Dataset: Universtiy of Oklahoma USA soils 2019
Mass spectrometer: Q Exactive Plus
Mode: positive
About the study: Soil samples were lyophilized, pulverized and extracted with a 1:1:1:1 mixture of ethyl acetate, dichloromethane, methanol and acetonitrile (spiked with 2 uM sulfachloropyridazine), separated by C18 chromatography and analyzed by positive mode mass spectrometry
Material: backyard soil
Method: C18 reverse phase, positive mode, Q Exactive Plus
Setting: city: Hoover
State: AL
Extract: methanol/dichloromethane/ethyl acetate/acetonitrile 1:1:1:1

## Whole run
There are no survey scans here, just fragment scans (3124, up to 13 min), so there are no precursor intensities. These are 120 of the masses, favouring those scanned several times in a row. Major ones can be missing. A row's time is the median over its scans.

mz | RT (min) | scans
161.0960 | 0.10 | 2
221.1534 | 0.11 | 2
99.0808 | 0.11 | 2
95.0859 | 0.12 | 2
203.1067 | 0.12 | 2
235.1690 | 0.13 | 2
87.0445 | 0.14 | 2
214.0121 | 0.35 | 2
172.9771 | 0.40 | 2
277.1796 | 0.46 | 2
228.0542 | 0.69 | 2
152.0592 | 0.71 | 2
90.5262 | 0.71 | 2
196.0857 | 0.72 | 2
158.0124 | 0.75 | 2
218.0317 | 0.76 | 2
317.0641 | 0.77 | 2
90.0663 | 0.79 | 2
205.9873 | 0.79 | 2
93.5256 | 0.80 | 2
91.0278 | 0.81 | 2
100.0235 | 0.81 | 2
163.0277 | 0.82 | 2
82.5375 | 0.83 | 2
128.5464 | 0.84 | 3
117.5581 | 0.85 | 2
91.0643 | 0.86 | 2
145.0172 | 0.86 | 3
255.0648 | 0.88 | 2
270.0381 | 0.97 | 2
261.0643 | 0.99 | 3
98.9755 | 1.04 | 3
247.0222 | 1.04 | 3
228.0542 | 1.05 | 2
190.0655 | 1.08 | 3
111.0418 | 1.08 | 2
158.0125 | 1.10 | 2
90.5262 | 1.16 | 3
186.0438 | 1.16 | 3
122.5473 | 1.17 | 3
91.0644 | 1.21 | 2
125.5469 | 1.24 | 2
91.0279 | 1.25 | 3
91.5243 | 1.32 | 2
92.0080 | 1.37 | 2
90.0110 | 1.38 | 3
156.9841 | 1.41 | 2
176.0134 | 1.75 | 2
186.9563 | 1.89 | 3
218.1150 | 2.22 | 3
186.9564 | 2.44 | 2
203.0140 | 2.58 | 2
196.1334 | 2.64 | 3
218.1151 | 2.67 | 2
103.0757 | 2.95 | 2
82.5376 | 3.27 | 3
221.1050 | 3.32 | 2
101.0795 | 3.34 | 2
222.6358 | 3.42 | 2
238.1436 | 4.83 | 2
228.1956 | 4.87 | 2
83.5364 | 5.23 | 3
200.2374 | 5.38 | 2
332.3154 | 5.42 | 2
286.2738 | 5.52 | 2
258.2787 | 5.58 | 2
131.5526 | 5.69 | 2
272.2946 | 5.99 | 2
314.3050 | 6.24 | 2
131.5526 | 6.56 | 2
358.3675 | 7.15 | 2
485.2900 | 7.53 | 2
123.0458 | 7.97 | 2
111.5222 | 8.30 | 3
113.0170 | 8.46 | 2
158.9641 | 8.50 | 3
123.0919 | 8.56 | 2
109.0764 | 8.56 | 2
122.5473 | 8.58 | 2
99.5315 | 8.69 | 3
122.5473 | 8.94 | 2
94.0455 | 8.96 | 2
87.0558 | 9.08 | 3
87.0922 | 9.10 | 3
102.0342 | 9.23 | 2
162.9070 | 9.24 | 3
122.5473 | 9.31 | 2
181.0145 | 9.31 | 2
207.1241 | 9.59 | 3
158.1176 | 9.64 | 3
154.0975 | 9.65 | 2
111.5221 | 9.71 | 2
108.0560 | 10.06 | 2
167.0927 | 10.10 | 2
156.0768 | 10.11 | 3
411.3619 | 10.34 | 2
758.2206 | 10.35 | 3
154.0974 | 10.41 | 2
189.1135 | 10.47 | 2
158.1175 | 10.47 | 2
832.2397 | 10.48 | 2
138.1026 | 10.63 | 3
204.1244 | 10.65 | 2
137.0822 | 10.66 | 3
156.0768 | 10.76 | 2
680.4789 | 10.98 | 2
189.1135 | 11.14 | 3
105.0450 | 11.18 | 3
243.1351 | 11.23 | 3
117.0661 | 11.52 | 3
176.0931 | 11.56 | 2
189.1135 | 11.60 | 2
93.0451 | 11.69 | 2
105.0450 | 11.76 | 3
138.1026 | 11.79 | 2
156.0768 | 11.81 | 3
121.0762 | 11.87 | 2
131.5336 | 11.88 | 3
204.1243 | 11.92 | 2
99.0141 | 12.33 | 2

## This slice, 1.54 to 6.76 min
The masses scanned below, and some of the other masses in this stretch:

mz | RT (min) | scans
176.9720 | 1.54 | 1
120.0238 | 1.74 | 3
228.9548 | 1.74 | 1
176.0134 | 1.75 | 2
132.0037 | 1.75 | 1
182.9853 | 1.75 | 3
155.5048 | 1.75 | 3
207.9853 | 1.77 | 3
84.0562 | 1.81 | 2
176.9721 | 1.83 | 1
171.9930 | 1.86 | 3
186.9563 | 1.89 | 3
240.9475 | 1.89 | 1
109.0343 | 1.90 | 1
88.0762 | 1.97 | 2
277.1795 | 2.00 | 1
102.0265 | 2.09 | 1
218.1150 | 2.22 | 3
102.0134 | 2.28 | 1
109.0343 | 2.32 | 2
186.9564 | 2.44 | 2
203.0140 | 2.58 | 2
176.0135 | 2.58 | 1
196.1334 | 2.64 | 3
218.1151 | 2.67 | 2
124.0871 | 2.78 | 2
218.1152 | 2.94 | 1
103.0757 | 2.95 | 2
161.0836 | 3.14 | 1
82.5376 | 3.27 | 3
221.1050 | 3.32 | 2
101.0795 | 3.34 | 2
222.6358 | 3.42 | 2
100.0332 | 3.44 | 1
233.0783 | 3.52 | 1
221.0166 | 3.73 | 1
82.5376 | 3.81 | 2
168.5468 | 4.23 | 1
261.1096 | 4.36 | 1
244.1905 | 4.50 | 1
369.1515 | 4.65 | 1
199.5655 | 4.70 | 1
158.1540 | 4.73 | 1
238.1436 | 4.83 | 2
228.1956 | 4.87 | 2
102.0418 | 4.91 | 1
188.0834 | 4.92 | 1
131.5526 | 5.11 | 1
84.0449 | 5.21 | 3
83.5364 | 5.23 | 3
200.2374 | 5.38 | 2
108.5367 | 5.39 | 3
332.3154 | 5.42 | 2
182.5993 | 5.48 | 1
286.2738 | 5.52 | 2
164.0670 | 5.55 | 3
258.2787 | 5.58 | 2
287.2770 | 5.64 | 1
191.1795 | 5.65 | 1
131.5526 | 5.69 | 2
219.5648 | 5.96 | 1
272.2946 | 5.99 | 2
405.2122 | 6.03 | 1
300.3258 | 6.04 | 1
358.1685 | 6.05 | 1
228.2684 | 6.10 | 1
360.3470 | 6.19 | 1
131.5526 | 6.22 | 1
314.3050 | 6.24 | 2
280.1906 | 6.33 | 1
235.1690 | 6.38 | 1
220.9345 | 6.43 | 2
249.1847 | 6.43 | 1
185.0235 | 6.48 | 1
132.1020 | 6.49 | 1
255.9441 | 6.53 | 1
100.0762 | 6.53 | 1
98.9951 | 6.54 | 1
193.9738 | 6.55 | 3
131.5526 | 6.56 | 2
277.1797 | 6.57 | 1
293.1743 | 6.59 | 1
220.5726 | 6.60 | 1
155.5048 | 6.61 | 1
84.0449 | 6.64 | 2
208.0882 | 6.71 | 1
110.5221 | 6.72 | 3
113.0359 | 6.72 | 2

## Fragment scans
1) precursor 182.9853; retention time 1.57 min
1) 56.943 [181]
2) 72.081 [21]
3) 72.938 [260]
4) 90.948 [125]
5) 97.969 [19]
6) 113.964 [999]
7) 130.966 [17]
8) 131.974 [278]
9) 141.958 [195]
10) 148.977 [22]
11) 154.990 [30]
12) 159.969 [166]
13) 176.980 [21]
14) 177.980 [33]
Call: Reads as inorganic or metal-containing ion.

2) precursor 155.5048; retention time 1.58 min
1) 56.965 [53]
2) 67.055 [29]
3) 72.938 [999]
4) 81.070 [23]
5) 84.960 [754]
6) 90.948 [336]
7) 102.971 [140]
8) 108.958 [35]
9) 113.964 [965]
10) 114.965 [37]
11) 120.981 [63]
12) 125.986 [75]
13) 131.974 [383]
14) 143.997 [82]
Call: Reads as inorganic or metal-containing ion.

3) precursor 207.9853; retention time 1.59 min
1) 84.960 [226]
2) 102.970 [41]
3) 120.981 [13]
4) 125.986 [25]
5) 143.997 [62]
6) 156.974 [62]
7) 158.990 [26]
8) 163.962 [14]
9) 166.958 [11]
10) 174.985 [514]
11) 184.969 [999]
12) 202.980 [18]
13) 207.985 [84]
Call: Reads as inorganic or metal-containing ion.

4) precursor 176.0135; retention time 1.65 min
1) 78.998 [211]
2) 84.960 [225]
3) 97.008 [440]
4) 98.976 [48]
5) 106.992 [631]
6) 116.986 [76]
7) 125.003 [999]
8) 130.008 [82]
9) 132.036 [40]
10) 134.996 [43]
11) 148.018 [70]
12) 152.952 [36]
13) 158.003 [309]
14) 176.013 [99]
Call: Reads as calcium adduct ion (CaC6H6N3O+).

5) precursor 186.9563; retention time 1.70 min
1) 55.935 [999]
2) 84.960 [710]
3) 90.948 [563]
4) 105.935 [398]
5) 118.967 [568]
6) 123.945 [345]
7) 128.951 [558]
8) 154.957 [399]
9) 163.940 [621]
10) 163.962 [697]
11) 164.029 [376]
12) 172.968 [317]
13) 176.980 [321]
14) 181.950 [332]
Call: Reads as inorganic or metal-containing ion.

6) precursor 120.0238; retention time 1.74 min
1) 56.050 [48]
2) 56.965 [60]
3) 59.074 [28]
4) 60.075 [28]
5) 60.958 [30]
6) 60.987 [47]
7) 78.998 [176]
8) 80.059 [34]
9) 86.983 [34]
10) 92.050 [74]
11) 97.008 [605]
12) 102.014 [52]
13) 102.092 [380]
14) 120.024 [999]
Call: By mass alone: 56.050 C3H6N+. No confident formula. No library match.

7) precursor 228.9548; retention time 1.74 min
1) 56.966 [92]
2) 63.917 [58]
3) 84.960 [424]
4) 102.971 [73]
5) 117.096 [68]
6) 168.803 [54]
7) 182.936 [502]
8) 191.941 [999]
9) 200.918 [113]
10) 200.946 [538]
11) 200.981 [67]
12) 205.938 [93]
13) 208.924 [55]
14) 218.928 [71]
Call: Reads as inorganic or metal-containing ion.

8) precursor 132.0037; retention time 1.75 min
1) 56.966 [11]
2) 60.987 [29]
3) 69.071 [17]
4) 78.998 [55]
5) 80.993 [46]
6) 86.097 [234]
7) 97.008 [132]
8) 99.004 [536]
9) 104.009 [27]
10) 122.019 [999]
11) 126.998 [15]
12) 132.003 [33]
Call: Reads as magnesium adduct ion (MgC4H5O2Na+).

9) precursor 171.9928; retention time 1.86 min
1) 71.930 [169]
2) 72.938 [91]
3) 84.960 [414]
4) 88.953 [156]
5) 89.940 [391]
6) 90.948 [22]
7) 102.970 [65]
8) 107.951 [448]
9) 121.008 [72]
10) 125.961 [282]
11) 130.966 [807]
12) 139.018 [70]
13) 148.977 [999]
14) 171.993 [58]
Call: Reads as inorganic or metal-containing ion.

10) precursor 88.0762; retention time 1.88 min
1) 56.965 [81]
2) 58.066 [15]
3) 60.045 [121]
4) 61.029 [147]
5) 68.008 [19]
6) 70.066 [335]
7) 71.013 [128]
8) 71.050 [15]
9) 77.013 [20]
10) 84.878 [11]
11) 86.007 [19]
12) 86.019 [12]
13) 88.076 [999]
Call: Ion C4H10NO+, likely [M+H]+ of C4H9NO; structure open.
Structure candidates for C4H9NO [M+H]+, most likely first:
1-ethylaziridin-2-ol, CCN1CC1O (5%)
1-(ethylamino)ethenol, C=C(O)NCC (4%)
2-methylazetidin-2-ol, CC1(O)CCN1 (4%)
2-aminobut-3-en-2-ol, C=CC(C)(N)O (3%)
not listed (84%)
Peak formulas, by exact mass:
88.076 C4H10NO+ (precursor)
71.050 C4H7O+ (loss of NH3)
70.066 C4H8N+ (loss of H2O)
60.045 C2H6NO+ (loss of C2H4)
58.066 C3H8N+ (loss of CH2O)

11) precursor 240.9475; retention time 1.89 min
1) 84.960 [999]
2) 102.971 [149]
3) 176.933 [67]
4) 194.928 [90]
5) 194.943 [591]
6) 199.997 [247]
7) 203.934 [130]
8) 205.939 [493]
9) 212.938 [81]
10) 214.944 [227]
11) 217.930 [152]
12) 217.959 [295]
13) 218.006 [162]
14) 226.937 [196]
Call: Reads as inorganic or metal-containing ion.

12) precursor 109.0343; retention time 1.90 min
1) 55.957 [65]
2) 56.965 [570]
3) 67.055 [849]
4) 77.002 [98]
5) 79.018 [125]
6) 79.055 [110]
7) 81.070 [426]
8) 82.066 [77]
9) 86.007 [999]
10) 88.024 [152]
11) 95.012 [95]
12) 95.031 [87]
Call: No confident formula. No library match.

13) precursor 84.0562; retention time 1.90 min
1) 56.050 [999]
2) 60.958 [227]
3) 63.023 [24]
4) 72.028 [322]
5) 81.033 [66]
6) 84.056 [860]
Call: Ion C3H6N3+, likely [M+H]+ of C3H5N3; structure open.

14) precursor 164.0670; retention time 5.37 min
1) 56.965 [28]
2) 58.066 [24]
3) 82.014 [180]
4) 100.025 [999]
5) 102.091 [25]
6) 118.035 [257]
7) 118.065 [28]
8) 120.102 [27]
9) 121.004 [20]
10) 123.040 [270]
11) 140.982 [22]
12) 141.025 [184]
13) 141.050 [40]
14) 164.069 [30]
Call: Reads as magnesium adduct ion (MgC6H10N3O+).

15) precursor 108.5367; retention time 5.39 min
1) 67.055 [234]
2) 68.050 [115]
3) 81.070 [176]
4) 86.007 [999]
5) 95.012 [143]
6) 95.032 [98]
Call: No confident formula. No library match.

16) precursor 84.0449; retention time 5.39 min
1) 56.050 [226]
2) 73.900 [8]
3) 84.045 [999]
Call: Ion C4H6NO+, likely [M+H]+ of C4H5NO; structure open. A better scan would help confirm this.
Peak formulas, by exact mass:
84.045 C4H6NO+ (precursor)
56.050 C3H6N+ (loss of CO)

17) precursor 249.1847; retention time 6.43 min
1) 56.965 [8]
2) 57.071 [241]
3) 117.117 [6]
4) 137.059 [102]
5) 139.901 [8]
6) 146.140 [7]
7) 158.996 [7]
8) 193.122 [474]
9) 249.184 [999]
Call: [M+H]+ of C16H24O2, probably 3',5'-Bis(tert-butyl)-4'-hydroxyacetophenone, CC(=O)c1cc(C(C)(C)C)c(O)c(C(C)(C)C)c1.
Structure candidates for C16H24O2 [M+H]+, most likely first:
3',5'-Bis(tert-butyl)-4'-hydroxyacetophenone, CC(=O)c1cc(C(C)(C)C)c(O)c(C(C)(C)C)c1 (76%)
1-(3,5-ditert-butyl-2-hydroxyphenyl)ethanone, CC(=O)c1cc(C(C)(C)C)cc(C(C)(C)C)c1O (3%)
7-tert-butyl-2,2,8-trimethyl-3,4-dihydrochromen-6-ol, Cc1c2c(cc(O)c1C(C)(C)C)CCC(C)(C)O2 (3%)
not listed (18%)
Peak formulas, by exact mass:
249.184 C16H25O2+ (precursor)
193.122 C12H17O2+ (loss of C4H8)
137.059 C8H9O2+ (loss of C8H16)
57.071 C4H9+ (loss of C12H16O2)

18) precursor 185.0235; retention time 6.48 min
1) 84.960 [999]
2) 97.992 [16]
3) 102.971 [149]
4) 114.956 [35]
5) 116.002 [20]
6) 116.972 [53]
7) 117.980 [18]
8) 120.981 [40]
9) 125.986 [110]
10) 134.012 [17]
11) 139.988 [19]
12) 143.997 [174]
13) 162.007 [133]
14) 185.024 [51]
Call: Reads as calcium adduct ion (CaC5H9N2O3+).

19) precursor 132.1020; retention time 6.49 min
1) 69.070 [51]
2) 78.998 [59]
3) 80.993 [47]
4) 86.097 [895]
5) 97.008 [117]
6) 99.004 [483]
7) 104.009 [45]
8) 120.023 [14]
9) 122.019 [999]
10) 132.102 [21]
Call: Ion C6H14NO2+, likely [M+H]+ of C6H13NO2; structure open. Some main peaks are unassigned, so the spectrum may be mixed.

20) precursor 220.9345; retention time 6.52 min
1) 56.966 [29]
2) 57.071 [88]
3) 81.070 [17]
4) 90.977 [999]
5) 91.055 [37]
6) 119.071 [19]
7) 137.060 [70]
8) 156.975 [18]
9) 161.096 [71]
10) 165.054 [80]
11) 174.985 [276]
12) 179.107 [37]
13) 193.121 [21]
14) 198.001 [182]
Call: Reads as inorganic or metal-containing ion. A better scan would help confirm this.

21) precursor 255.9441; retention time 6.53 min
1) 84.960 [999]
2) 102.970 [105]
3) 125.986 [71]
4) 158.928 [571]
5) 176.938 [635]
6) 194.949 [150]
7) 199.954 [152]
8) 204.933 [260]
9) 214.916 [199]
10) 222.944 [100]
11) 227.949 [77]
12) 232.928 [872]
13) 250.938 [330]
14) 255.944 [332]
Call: Reads as inorganic or metal-containing ion.

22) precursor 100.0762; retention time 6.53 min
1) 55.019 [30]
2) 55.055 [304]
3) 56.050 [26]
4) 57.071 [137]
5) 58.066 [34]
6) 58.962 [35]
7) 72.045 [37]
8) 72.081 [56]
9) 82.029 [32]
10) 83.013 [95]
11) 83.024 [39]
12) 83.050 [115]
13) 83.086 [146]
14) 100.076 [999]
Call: Ion C5H10NO+, likely [M+H]+ of C5H9NO; structure open.
Peak formulas, by exact mass:
100.076 C5H10NO+ (precursor)
83.050 C5H7O+ (loss of NH3)
72.081 C4H10N+ (loss of CO)
72.045 C3H6NO+ (loss of C2H4)
58.066 C3H8N+ (loss of C2H2O)
57.071 C4H9+ (loss of HNCO)
56.050 C3H6N+ (loss of C2H4O)
55.055 C4H7+ (loss of CH3NO)
55.019 C3H3O+ (loss of C2H7N)

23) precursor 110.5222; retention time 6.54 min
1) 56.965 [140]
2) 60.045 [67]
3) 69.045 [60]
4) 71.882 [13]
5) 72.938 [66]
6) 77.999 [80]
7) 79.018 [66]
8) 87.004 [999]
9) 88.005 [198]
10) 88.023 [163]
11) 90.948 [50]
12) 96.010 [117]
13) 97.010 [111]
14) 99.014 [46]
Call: No confident formula. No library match.

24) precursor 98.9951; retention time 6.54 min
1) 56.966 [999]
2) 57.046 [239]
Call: Reads as inorganic or metal-containing ion. A better scan would help confirm this.

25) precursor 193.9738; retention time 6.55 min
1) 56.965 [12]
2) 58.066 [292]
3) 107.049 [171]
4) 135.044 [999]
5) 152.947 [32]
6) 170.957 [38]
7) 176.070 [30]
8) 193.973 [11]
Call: No confident formula. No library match.

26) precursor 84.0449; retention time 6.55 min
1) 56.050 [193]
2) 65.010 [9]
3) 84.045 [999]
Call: Ion C4H6NO+, likely [M+H]+ of C4H5NO; structure open. A better scan would help confirm this.
Peak formulas, by exact mass:
84.045 C4H6NO+ (precursor)
56.050 C3H6N+ (loss of CO)

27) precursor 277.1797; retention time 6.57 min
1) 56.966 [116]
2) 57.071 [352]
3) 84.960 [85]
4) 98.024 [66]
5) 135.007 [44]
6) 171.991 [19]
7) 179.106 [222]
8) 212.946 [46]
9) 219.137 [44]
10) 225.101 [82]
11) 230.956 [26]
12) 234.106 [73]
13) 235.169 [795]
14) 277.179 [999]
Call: Ion C17H25O3+, likely [M+H]+ of C17H24O3; structure open.
Structure candidates for C17H24O3 [M+H]+, most likely first:
(2,6-ditert-butyl-4-formylphenyl) acetate, CC(=O)Oc1c(C(C)(C)C)cc(C=O)cc1C(C)(C)C (38%)
(2,4-ditert-butyl-6-formylphenyl) acetate, CC(=O)Oc1c(C=O)cc(C(C)(C)C)cc1C(C)(C)C (5%)
(3,6-ditert-butyl-2-formylphenyl) acetate, CC(=O)Oc1c(C(C)(C)C)ccc(C(C)(C)C)c1C=O (3%)
CC(=O)OC=C1C=C(C(C)(C)C)C(=O)C(C(C)(C)C)=C1 (3%)
not listed (51%)
Peak formulas, by exact mass:
277.179 C17H25O3+ (precursor)
235.169 C15H23O2+ (loss of C2H2O)
219.137 C14H19O2+ (loss of C3H6O)
179.106 C11H15O2+ (loss of C6H10O)
57.071 C4H9+

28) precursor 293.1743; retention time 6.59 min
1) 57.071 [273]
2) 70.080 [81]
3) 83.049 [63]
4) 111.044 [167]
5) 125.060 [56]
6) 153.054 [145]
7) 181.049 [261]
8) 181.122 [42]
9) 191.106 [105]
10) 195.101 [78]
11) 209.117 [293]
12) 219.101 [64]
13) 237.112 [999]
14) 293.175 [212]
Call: Ion C17H25O4+, likely [M+H]+ of C17H24O4; structure open.
Peak formulas, by exact mass:
293.175 C17H25O4+ (precursor)
237.112 C13H17O4+ (loss of C4H8)
219.101 C13H15O3+ (loss of C4H10O)
209.117 C12H17O3+ (loss of C5H8O)
195.101 C11H15O3+ (loss of C6H10O)
191.106 C12H15O2+ (loss of C5H10O2)
181.049 C9H9O4+ (loss of C8H16)
153.054 C8H9O3+ (loss of C9H16O)
125.060 C7H9O2+ (loss of C10H16O2)
111.044 C6H7O2+ (loss of C11H18O2)
83.049 C5H7O+
57.071 C4H9+

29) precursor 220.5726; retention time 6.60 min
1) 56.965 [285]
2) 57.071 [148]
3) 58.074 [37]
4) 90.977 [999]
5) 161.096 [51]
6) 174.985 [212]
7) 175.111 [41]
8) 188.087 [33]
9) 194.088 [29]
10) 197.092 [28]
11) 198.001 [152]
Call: Reads as inorganic or metal-containing ion.

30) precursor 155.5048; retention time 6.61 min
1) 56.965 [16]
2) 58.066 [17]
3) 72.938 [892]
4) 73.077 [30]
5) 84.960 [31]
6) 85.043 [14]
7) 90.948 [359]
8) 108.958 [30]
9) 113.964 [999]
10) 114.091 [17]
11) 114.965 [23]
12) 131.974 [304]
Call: Reads as inorganic or metal-containing ion.

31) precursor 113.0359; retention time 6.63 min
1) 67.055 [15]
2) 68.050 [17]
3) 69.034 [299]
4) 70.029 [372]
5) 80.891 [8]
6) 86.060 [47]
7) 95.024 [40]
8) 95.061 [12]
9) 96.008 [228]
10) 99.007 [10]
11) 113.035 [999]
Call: [M+H]+ of C4H4N2O2; best candidate, uncertain: Uracil, O=c1cc[nH]c(=O)[nH]1.
Structure candidates for C4H4N2O2 [M+H]+, most likely first:
Uracil, O=c1cc[nH]c(=O)[nH]1 (52%)
not listed (48%)
Peak formulas, by exact mass:
113.035 C4H5N2O2+ (precursor)
96.008 C4H2NO2+ (loss of NH3)
95.024 C4H3N2O+ (loss of H2O)
70.029 C3H4NO+ (loss of HNCO)

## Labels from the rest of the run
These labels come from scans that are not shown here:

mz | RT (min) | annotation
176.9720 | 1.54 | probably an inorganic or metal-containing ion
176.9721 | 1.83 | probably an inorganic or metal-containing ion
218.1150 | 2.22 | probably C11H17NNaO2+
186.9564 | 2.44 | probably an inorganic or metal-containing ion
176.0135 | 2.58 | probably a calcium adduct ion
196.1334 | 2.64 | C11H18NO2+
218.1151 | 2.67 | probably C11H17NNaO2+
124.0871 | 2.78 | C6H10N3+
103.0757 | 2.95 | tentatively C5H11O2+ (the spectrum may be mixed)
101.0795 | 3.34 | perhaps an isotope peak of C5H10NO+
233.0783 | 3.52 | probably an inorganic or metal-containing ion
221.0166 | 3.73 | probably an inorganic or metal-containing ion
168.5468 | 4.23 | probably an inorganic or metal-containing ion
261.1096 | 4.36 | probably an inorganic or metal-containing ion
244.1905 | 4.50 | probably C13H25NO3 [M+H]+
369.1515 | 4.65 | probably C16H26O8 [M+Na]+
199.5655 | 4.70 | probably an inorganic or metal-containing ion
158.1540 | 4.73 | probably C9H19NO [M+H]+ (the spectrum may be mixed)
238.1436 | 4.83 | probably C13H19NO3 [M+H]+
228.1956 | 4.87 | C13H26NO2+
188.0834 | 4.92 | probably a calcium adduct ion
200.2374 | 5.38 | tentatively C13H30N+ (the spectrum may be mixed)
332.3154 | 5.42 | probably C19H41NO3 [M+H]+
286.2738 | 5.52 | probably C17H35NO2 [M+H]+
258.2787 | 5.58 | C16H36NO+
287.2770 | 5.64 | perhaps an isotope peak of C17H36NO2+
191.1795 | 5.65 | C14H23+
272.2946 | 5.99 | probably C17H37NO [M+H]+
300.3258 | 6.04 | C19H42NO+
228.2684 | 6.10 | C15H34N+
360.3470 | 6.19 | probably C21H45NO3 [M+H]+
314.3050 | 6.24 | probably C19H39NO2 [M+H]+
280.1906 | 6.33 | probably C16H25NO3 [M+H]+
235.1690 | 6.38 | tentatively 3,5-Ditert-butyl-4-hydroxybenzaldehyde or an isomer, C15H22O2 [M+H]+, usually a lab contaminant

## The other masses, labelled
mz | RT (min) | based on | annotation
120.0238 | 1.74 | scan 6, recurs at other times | not assigned (perhaps background, or a peak's tail)
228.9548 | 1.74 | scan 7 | probably an inorganic or metal-containing ion
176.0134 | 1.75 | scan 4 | probably a calcium adduct ion
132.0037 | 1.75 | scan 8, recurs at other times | probably a magnesium adduct ion (perhaps background, or a peak's tail)
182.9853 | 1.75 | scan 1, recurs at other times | probably an inorganic or metal-containing ion (perhaps background, or a peak's tail)
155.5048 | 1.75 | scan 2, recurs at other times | probably an inorganic or metal-containing ion (perhaps background, or a peak's tail)
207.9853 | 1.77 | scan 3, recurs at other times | probably an inorganic or metal-containing ion (perhaps background, or a peak's tail)
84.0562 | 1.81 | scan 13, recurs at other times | probably C3H5N3 [M+H]+ (perhaps background, or a peak's tail)
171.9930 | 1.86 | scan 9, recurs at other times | probably an inorganic or metal-containing ion (perhaps background, or a peak's tail)
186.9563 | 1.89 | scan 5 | probably an inorganic or metal-containing ion
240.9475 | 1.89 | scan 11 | probably an inorganic or metal-containing ion
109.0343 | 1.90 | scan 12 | not assigned
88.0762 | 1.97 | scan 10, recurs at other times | probably C4H9NO [M+H]+ (perhaps background, or a peak's tail)
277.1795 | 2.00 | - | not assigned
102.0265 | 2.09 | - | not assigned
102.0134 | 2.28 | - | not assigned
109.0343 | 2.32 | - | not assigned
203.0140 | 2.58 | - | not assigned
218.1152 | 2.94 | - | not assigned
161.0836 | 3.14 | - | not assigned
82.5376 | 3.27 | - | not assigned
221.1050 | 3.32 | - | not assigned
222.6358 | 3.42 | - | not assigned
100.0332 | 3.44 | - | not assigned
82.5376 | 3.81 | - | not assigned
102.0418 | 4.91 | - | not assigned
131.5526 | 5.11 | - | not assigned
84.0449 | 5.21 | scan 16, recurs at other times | probably C4H5NO [M+H]+ (perhaps background, or a peak's tail)
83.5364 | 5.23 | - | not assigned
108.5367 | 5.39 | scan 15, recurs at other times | not assigned (perhaps background, or a peak's tail)
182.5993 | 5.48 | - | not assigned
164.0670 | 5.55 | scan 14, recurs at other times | probably a magnesium adduct ion (perhaps background, or a peak's tail)
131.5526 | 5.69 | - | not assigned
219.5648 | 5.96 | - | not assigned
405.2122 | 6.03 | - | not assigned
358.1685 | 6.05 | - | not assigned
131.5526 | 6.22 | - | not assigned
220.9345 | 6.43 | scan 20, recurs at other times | probably an inorganic or metal-containing ion (perhaps background, or a peak's tail)
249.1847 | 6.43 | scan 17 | likely 3',5'-Bis(tert-butyl)-4'-hydroxyacetophenone, C16H24O2 [M+H]+, usually a lab contaminant
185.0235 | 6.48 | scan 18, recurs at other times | probably a calcium adduct ion (perhaps background, or a peak's tail)
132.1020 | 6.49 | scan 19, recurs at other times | probably C6H13NO2 [M+H]+ (the spectrum may be mixed) (perhaps background, or a peak's tail)
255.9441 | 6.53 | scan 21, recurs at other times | probably an inorganic or metal-containing ion (perhaps background, or a peak's tail)
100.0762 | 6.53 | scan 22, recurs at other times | probably C5H9NO [M+H]+ (perhaps background, or a peak's tail)
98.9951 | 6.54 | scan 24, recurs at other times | probably an inorganic or metal-containing ion (perhaps background, or a peak's tail)
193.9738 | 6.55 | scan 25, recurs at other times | not assigned (perhaps background, or a peak's tail)
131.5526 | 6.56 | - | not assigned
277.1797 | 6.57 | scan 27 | probably C17H24O3 [M+H]+
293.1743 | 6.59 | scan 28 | probably C17H24O4 [M+H]+
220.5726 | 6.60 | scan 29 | probably an inorganic or metal-containing ion
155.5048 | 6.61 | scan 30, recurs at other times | probably an inorganic or metal-containing ion (perhaps background, or a peak's tail)
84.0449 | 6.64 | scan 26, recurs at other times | probably C4H5NO [M+H]+ (perhaps background, or a peak's tail)
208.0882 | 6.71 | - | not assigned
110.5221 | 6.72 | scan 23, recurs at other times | not assigned (perhaps background, or a peak's tail)
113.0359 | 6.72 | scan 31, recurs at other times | tentatively Uracil, C4H4N2O2 [M+H]+ (perhaps background, or a peak's tail)